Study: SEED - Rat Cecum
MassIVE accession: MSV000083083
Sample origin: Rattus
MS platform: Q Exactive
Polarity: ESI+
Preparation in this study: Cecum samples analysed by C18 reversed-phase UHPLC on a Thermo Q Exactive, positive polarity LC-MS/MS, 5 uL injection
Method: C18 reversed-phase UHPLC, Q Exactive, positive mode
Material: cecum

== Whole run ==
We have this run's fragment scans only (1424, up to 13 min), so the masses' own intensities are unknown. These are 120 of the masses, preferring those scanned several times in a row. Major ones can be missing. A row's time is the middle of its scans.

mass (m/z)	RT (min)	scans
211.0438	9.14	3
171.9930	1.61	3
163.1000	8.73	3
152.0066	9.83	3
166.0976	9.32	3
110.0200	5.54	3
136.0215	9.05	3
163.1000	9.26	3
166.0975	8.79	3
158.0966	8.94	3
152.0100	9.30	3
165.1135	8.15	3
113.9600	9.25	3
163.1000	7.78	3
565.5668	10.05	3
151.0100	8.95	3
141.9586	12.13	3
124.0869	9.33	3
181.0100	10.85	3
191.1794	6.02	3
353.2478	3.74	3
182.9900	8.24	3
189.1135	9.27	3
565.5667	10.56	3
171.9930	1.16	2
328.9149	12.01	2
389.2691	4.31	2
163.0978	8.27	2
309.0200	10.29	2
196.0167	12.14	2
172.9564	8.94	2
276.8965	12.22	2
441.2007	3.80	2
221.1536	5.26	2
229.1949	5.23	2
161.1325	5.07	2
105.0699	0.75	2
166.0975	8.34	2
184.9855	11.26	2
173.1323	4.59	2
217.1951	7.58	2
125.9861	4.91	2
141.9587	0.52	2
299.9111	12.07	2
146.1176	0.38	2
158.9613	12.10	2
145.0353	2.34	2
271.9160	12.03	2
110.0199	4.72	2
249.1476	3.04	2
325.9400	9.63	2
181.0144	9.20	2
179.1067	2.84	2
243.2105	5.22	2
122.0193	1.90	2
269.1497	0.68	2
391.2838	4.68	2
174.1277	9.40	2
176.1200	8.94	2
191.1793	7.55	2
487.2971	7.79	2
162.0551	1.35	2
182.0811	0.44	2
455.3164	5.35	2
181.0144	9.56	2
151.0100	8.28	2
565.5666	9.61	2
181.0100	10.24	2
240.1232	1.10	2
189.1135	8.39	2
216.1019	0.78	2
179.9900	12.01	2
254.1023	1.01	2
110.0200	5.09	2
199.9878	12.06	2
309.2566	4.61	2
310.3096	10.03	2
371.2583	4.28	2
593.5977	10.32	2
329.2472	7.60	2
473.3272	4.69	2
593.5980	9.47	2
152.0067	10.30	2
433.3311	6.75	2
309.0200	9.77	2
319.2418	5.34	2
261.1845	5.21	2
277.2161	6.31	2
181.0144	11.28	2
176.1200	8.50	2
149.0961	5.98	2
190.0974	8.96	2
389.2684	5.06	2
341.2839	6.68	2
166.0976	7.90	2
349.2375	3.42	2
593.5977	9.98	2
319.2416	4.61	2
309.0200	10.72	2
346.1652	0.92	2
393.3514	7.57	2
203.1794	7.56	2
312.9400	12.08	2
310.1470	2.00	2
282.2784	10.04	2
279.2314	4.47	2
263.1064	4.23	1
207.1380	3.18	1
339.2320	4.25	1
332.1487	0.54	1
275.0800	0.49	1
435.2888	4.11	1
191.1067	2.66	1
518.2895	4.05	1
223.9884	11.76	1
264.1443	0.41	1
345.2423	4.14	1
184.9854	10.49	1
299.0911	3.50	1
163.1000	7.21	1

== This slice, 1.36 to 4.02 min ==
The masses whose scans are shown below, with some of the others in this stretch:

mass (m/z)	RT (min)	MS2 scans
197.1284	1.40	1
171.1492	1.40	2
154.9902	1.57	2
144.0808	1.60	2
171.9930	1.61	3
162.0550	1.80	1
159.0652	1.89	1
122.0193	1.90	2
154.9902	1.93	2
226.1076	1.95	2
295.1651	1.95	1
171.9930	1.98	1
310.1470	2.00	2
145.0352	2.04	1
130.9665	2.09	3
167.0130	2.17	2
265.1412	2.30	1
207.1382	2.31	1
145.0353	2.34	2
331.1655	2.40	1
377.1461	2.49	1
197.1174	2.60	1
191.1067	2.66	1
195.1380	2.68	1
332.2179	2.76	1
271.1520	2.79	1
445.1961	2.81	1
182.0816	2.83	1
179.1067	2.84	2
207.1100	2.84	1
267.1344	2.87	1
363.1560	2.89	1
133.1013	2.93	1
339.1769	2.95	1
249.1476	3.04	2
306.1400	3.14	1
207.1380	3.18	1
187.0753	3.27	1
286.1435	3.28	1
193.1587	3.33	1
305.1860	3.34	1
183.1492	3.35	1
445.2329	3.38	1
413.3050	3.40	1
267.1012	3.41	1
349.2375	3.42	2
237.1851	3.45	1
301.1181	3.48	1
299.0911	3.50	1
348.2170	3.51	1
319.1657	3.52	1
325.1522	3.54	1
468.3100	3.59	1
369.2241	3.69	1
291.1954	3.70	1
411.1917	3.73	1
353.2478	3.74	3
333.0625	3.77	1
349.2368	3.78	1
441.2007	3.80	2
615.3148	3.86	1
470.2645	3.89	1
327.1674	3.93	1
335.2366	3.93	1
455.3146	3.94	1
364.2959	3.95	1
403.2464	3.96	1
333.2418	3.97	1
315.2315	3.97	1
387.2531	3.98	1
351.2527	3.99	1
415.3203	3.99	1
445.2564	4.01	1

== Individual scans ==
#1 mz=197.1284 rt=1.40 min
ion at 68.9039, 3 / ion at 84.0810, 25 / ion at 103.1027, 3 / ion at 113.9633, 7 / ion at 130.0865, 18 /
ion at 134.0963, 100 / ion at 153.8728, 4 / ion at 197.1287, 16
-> [M+H]+ of C10H16N2O2, probably alpha-Amino-1H-pyrrole-1-hexanoic acid, NC(CCCCn1cccc1)C(=O)O. Likely class: Carboxylic acids and derivatives.
Peak formulas, by exact mass:
  197.1287 C10H17N2O2+ precursor
  134.0963 C9H12N+ (loss of CH5NO2)
  130.0865 C6H12NO2+ (*CCCCC(N)C(=O)O)
  84.0810 C5H10N+
Possible structures for C10H16N2O2 [M+H]+ (probability):
  alpha-Amino-1H-pyrrole-1-hexanoic acid, NC(CCCCn1cccc1)C(=O)O: 0.71
  something else: 0.29

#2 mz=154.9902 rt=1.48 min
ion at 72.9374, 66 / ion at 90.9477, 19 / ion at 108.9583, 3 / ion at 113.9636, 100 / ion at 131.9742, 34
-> Reads as inorganic or metal-containing ion.

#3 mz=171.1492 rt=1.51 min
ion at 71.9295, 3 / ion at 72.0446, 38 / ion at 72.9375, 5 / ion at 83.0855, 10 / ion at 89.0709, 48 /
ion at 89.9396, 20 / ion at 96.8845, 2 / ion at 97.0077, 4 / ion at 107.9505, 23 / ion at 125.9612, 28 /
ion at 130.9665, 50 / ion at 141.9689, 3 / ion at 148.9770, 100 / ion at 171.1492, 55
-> Best ion formula, uncertain: C9H19N2O+. Some main peaks are unassigned, so the spectrum may be mixed.

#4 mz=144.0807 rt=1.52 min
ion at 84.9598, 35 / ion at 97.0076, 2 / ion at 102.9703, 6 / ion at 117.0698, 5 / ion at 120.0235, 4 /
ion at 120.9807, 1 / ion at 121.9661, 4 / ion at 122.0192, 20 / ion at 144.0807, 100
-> Reads as inorganic or metal-containing ion. A better scan would help confirm this.

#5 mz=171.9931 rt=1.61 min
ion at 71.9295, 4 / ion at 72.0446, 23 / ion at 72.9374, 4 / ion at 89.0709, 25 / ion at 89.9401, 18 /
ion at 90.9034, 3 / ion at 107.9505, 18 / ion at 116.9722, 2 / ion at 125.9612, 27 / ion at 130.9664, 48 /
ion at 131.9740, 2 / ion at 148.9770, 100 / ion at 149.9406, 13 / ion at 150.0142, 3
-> Reads as inorganic or metal-containing ion.

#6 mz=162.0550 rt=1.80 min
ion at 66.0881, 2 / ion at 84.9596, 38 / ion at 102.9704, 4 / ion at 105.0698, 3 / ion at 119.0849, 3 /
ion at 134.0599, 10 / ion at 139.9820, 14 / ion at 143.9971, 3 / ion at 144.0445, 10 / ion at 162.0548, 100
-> Best ion formula, uncertain: C9H8NO2+.

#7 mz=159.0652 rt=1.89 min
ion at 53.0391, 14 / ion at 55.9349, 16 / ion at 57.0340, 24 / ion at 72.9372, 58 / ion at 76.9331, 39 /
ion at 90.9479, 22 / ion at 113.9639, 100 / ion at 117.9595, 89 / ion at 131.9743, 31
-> Best ion formula, uncertain: C7H11O4+. A better scan would help confirm this. Some main peaks are unassigned, so the spectrum may be mixed.

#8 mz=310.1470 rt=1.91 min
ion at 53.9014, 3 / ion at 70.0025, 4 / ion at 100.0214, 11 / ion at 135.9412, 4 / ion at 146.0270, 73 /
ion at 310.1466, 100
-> Likely formula C16H23NO3S ([M+H]+, ion C16H24NO3S+).
Peak formulas, by exact mass:
  310.1466 C16H24NO3S+ precursor
  146.0270 C5H8NO2S+
  100.0214 C4H6NS+
Possible structures for C16H23NO3S [M+H]+ (probability):
  CCC(C)(C)c1ccc(OCC2NC(C(=O)O)CS2)cc1: 0.07
  Cc1ccc(C(C)(C)C)c(OCC2NC(C(=O)O)CS2)c1: 0.05
  something else: 0.88

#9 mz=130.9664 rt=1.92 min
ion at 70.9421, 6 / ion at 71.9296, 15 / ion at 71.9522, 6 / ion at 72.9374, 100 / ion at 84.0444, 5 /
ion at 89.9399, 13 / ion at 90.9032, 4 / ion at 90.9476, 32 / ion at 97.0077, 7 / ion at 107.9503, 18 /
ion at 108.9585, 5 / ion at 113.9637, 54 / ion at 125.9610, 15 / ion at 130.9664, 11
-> Reads as inorganic or metal-containing ion.

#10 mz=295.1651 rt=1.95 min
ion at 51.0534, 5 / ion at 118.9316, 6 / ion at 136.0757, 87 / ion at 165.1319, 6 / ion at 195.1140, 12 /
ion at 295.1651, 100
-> Likely formula C15H22N2O4 ([M+H]+, ion C15H23N2O4+).
Peak formulas, by exact mass:
  295.1651 C15H23N2O4+ precursor
  136.0757 C8H10NO+
Possible structures for C15H22N2O4 [M+H]+ (probability):
  H-Tyr-Ile-OH, CCC(C)C(NC(=O)C(N)Cc1ccc(O)cc1)C(=O)O: 0.25
  H-Tyr-Leu-OH, CC(C)CC(NC(=O)C(N)Cc1ccc(O)cc1)C(=O)O: 0.04
  something else: 0.71

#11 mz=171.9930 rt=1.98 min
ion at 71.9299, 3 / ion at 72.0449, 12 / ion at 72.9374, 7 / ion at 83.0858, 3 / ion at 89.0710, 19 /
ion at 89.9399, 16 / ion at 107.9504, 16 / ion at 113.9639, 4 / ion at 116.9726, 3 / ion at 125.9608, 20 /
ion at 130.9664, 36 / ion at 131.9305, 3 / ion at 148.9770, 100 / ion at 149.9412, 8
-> Reads as inorganic or metal-containing ion.

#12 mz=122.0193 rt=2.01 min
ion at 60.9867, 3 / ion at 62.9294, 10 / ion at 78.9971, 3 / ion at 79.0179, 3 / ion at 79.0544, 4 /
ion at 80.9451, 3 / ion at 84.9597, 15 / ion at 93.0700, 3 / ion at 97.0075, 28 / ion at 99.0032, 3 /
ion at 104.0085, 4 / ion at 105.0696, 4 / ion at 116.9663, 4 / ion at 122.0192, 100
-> Losses from the precursor: H2O to 104.0085.

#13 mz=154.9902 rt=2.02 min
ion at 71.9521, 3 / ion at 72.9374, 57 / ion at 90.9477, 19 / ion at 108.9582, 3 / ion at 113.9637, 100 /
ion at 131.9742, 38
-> Reads as inorganic or metal-containing ion.

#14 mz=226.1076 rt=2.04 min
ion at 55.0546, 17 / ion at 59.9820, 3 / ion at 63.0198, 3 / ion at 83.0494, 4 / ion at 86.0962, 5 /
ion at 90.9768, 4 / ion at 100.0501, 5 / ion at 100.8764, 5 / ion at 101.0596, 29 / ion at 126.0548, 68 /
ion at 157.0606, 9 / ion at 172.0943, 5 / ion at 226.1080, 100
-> Best ion formula, uncertain: C11H16NO4+.
Peak formulas, by exact mass:
  226.1080 C11H16NO4+ precursor
  126.0548 C6H8NO2+
  101.0596 C5H9O2+
  86.0962 C5H12N+
  83.0494 C5H7O+
  55.0546 C4H7+
Possible structures for C11H15NO4 [M+H]+ (probability):
  5-(3-hydroxy-2-methyl-4-oxo-1-pyridinyl)pentanoic acid, Cc1c(O)c(=O)ccn1CCCCC(=O)O: 0.35
  something else: 0.65

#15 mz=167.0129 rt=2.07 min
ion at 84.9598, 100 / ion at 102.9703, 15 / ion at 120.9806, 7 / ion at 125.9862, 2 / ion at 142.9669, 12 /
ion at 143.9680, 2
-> Reads as inorganic or metal-containing ion.

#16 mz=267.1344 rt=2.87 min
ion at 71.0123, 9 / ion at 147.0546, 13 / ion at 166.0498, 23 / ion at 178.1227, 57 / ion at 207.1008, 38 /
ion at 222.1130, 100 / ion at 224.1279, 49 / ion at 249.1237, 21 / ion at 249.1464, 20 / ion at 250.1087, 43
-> Best ion formula, uncertain: C13H19N2O4+.
Peak formulas, by exact mass:
  249.1237 C13H17N2O3+ (loss of H2O)
  224.1279 C12H18NO3+ (loss of HNCO)
  222.1130 C12H16NO3+ (loss of CH3NO)
  207.1008 C12H15O3+ (loss of CH4N2O)
  178.1227 C11H16NO+ (loss of C2H3NO3)
  166.0498 C8H8NO3+
  147.0546 C8H7N2O+
  71.0123 C3H3O2+

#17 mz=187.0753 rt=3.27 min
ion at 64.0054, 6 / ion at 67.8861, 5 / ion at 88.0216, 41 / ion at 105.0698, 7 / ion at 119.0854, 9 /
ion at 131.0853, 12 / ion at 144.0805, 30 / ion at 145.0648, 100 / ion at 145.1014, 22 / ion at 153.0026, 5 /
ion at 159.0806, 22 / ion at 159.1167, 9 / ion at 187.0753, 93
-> Composition C12H11O2+; not identified further.
Peak formulas, by exact mass:
  187.0753 C12H11O2+ precursor
  159.0806 C11H11O+ (loss of CO)
  145.0648 C10H9O+ (loss of C2H2O)
  131.0853 C10H11+ (loss of C2O2)
  105.0698 C8H9+ (loss of C4H2O2)

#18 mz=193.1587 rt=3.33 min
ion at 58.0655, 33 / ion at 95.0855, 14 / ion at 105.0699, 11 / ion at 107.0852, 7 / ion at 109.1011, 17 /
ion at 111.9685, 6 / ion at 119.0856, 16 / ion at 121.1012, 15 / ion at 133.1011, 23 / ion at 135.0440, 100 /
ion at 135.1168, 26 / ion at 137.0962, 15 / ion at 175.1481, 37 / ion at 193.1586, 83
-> Likely formula C13H20O ([M+H]+, ion C13H21O+).
Peak formulas, by exact mass:
  193.1586 C13H21O+ precursor
  175.1481 C13H19+ (loss of H2O)
  137.0962 C9H13O+ (loss of C4H8)
  135.1168 C10H15+ (loss of C3H6O)
  133.1011 C10H13+ (loss of C3H8O)
  121.1012 C9H13+ (loss of C4H8O)
  119.0856 C9H11+ (loss of C4H10O)
  109.1011 C8H13+ (loss of C5H8O)
  107.0852 C8H11+ (loss of C5H10O)
  105.0699 C8H9+ (loss of C5H12O)
  95.0855 C7H11+ (loss of C6H10O)

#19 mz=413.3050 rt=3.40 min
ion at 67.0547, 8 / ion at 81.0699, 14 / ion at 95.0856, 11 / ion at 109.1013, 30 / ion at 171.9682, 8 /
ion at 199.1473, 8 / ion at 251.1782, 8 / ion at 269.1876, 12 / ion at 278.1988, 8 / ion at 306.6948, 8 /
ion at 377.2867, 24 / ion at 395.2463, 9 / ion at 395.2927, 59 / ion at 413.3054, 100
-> Composition C27H41O3+; not identified further.

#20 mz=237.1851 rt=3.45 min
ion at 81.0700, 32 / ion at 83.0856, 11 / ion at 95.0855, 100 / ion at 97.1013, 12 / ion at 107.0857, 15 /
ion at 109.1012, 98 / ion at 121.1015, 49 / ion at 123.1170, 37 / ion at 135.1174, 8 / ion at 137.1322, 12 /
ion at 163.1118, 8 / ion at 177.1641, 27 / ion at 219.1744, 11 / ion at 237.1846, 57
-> Composition C15H25O2+; not identified further.
Peak formulas, by exact mass:
  237.1846 C15H25O2+ precursor
  219.1744 C15H23O+ (loss of H2O)
  177.1641 C13H21+ (loss of C2H4O2)
  163.1118 C11H15O+ (loss of C4H10O)
  137.1322 C10H17+
  135.1174 C10H15+
  123.1170 C9H15+
  121.1015 C9H13+
  109.1012 C8H13+
  107.0857 C8H11+
  97.1013 C7H13+
  95.0855 C7H11+
  83.0856 C6H11+
  81.0700 C6H9+

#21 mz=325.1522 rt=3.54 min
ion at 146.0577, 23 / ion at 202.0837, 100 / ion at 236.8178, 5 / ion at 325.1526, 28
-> Composition C17H22N2NaO3+; not identified further.
Peak formulas, by exact mass:
  325.1526 C17H22N2NaO3+ precursor
  202.0837 C10H13NNaO2+
  146.0577 C7H9NNaO+

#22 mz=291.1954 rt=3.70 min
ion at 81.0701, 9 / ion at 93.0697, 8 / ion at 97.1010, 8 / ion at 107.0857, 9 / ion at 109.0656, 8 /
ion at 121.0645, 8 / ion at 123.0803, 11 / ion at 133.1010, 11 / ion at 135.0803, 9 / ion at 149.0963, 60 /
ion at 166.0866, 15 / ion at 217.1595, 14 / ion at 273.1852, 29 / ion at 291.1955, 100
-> Composition C18H27O3+; not identified further.
Peak formulas, by exact mass:
  291.1955 C18H27O3+ precursor
  273.1852 C18H25O2+ (loss of H2O)
  217.1595 C15H21O+ (loss of C3H6O2)
  149.0963 C10H13O+
  135.0803 C9H11O+
  133.1010 C10H13+
  123.0803 C8H11O+
  121.0645 C8H9O+
  109.0656 C7H9O+
  107.0857 C8H11+
  97.1010 C7H13+
  93.0697 C7H9+
  81.0701 C6H9+

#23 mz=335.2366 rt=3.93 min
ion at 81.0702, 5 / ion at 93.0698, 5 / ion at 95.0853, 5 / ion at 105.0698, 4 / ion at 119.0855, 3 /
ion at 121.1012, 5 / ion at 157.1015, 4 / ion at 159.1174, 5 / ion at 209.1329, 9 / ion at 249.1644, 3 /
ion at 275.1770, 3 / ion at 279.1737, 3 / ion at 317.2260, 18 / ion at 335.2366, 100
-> Best ion formula, uncertain: C24H31O+.
Peak formulas, by exact mass:
  335.2366 C24H31O+ precursor
  317.2260 C24H29+ (loss of H2O)
  279.1737 C20H23O+ (loss of C4H8)
  249.1644 C19H21+ (loss of C5H10O)
  209.1329 C16H17+
  159.1174 C12H15+
  157.1015 C12H13+
  121.1012 C9H13+
  119.0855 C9H11+
  105.0698 C8H9+
  95.0853 C7H11+
  93.0698 C7H9+
  81.0702 C6H9+

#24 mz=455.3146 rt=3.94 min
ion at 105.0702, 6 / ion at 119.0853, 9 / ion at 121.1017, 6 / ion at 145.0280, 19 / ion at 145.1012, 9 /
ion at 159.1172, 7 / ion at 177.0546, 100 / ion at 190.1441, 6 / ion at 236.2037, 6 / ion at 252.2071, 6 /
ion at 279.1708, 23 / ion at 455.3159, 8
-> Best ion formula, uncertain: C29H43O4+.
Peak formulas, by exact mass:
  455.3159 C29H43O4+ precursor
  177.0546 C10H9O3+
  159.1172 C12H15+
  145.1012 C11H13+
  145.0280 C9H5O2+
  121.1017 C9H13+
  119.0853 C9H11+
  105.0702 C8H9+

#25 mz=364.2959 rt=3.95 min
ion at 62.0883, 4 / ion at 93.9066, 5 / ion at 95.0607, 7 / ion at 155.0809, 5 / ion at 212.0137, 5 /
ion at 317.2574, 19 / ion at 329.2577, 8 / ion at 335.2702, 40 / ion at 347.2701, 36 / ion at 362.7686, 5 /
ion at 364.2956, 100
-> Composition C21H38N3O2+; not identified further.
Peak formulas, by exact mass:
  364.2956 C21H38N3O2+ precursor
  347.2701 C21H35N2O2+ (loss of NH3)
  335.2702 C20H35N2O2+ (loss of CH3N)
  329.2577 C21H33N2O+ (loss of H2O + NH3)
  317.2574 C20H33N2O+ (loss of CH5NO)
  155.0809 C7H11N2O2+
  95.0607 C5H7N2+

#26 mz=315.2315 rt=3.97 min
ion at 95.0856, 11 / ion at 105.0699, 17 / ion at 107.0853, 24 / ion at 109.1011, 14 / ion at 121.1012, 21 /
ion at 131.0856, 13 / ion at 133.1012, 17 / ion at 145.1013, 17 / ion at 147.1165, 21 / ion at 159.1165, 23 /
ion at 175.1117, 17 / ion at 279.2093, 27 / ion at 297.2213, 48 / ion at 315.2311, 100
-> Composition C21H31O2+; not identified further.
Peak formulas, by exact mass:
  315.2311 C21H31O2+ precursor
  297.2213 C21H29O+ (loss of H2O)
  175.1117 C12H15O+
  159.1165 C12H15+
  147.1165 C11H15+
  145.1013 C11H13+
  133.1012 C10H13+
  131.0856 C10H11+
  121.1012 C9H13+
  109.1011 C8H13+
  107.0853 C8H11+
  105.0699 C8H9+
  95.0856 C7H11+
Possible structures (probability):
  Alfaxalone, CC(=O)C1CCC2C3CCC4CC(O)CCC4(C)C3C(=O)CC12C as [M+H-H2O]+: 0.47
  21-Hydroxypregnenolone, CC12CCC(O)CC1=CCC1C2CCC2(C)C(C(=O)CO)CCC12 as [M+H-H2O]+: 0.08
  CC(=O)C1=CC(O)C2C3CCC4CC(O)CCC4(C)C3CCC12C as [M+H-H2O]+: 0.07
  CC(=O)C12OC1CC1C3CCC4CC(O)CCC4(C)C3CCC12C as [M+H-H2O]+: 0.07
  16-Dehydropregnenolone, CC(=O)C1=CCC2C3CC=C4CC(O)CCC4(C)C3CCC12C as [M+H]+: 0.06
  something else: 0.25

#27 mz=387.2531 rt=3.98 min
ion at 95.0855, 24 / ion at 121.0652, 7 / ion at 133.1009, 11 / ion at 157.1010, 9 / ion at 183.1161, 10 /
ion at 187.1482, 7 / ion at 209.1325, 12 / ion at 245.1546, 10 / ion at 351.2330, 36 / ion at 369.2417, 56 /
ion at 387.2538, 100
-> Composition C24H35O4+; not identified further.
Peak formulas, by exact mass:
  387.2538 C24H35O4+ precursor
  369.2417 C24H33O3+ (loss of H2O)
  351.2330 C24H31O2+ (loss of 2 H2O)
  209.1325 C16H17+
  187.1482 C14H19+
  183.1161 C14H15+
  157.1010 C12H13+
  133.1009 C10H13+
  121.0652 C8H9O+
  95.0855 C7H11+

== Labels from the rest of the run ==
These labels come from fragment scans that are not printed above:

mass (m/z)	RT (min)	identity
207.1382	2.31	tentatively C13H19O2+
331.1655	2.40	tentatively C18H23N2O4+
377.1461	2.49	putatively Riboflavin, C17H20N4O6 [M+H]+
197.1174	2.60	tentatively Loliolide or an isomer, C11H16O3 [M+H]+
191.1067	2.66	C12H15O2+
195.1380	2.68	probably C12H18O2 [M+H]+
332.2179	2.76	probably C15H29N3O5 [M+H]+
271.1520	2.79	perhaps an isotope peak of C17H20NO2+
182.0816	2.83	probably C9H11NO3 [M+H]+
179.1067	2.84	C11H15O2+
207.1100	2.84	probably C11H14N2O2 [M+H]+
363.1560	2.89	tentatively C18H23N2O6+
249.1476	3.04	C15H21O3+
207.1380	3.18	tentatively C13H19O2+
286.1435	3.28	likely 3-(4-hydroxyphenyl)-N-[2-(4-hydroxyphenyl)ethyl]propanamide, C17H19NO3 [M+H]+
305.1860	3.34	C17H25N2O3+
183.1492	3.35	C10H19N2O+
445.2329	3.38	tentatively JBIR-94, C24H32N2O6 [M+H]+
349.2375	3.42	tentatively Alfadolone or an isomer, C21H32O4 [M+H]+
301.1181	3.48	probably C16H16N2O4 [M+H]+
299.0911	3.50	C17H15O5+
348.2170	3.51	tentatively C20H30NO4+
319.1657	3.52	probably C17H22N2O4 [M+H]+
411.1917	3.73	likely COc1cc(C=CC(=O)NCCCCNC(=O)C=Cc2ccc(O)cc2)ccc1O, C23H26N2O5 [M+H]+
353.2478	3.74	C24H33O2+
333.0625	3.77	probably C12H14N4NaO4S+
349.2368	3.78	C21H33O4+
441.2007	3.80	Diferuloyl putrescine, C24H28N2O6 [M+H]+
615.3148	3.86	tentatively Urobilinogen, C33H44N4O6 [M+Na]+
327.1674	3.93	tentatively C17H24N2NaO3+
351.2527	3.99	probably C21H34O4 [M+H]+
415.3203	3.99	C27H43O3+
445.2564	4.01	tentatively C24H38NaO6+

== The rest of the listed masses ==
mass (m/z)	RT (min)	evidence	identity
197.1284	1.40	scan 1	likely alpha-Amino-1H-pyrrole-1-hexanoic acid, C10H16N2O2 [M+H]+
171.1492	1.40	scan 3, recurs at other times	tentatively C9H19N2O+ (the spectrum may be mixed) (perhaps background, or a peak's tail)
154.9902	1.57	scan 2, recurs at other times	probably an inorganic or metal-containing ion (perhaps background, or a peak's tail)
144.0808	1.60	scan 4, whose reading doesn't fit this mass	unknown
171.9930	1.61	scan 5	probably an inorganic or metal-containing ion
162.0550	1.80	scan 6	tentatively C9H8NO2+
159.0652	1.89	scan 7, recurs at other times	tentatively C7H11O4+ (the spectrum may be mixed) (perhaps background, or a peak's tail)
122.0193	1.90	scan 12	unknown
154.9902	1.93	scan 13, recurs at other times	probably an inorganic or metal-containing ion (perhaps background, or a peak's tail)
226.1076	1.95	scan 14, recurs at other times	tentatively C11H16NO4+ (perhaps background, or a peak's tail)
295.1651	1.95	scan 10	probably C15H22N2O4 [M+H]+
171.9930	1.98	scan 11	probably an inorganic or metal-containing ion
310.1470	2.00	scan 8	probably C16H23NO3S [M+H]+
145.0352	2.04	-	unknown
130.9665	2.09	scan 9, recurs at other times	probably an inorganic or metal-containing ion (perhaps background, or a peak's tail)
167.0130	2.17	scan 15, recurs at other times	probably an inorganic or metal-containing ion (perhaps background, or a peak's tail)
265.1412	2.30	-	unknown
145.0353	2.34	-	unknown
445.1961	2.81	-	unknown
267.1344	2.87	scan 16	tentatively C13H19N2O4+
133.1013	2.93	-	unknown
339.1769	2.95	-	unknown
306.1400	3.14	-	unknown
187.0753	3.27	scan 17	C12H11O2+
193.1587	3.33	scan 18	probably C13H20O [M+H]+
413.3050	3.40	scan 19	probably C27H41O3+
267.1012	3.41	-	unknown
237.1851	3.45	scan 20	C15H25O2+
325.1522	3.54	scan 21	C17H22N2NaO3+
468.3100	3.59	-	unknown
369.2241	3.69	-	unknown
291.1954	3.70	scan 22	C18H27O3+
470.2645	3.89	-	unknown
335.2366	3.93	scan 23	tentatively C24H31O+
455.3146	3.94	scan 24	tentatively C29H43O4+
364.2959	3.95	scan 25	C21H38N3O2+
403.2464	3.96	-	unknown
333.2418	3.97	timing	probably [M+H-H2O]+ of the molecule that gives 351.2527 (C21H34O4)
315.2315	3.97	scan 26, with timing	probably [M+H-2H2O]+ of the molecule that gives 351.2527 (C21H34O4)
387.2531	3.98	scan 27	C24H35O4+

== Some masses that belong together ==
- At 3.99 min, 3 masses probably come from one molecule, C21H34O4: 351.2527 [M+H]+, 333.2418 [M+H-H2O]+ and 315.2315 [M+H-2H2O]+.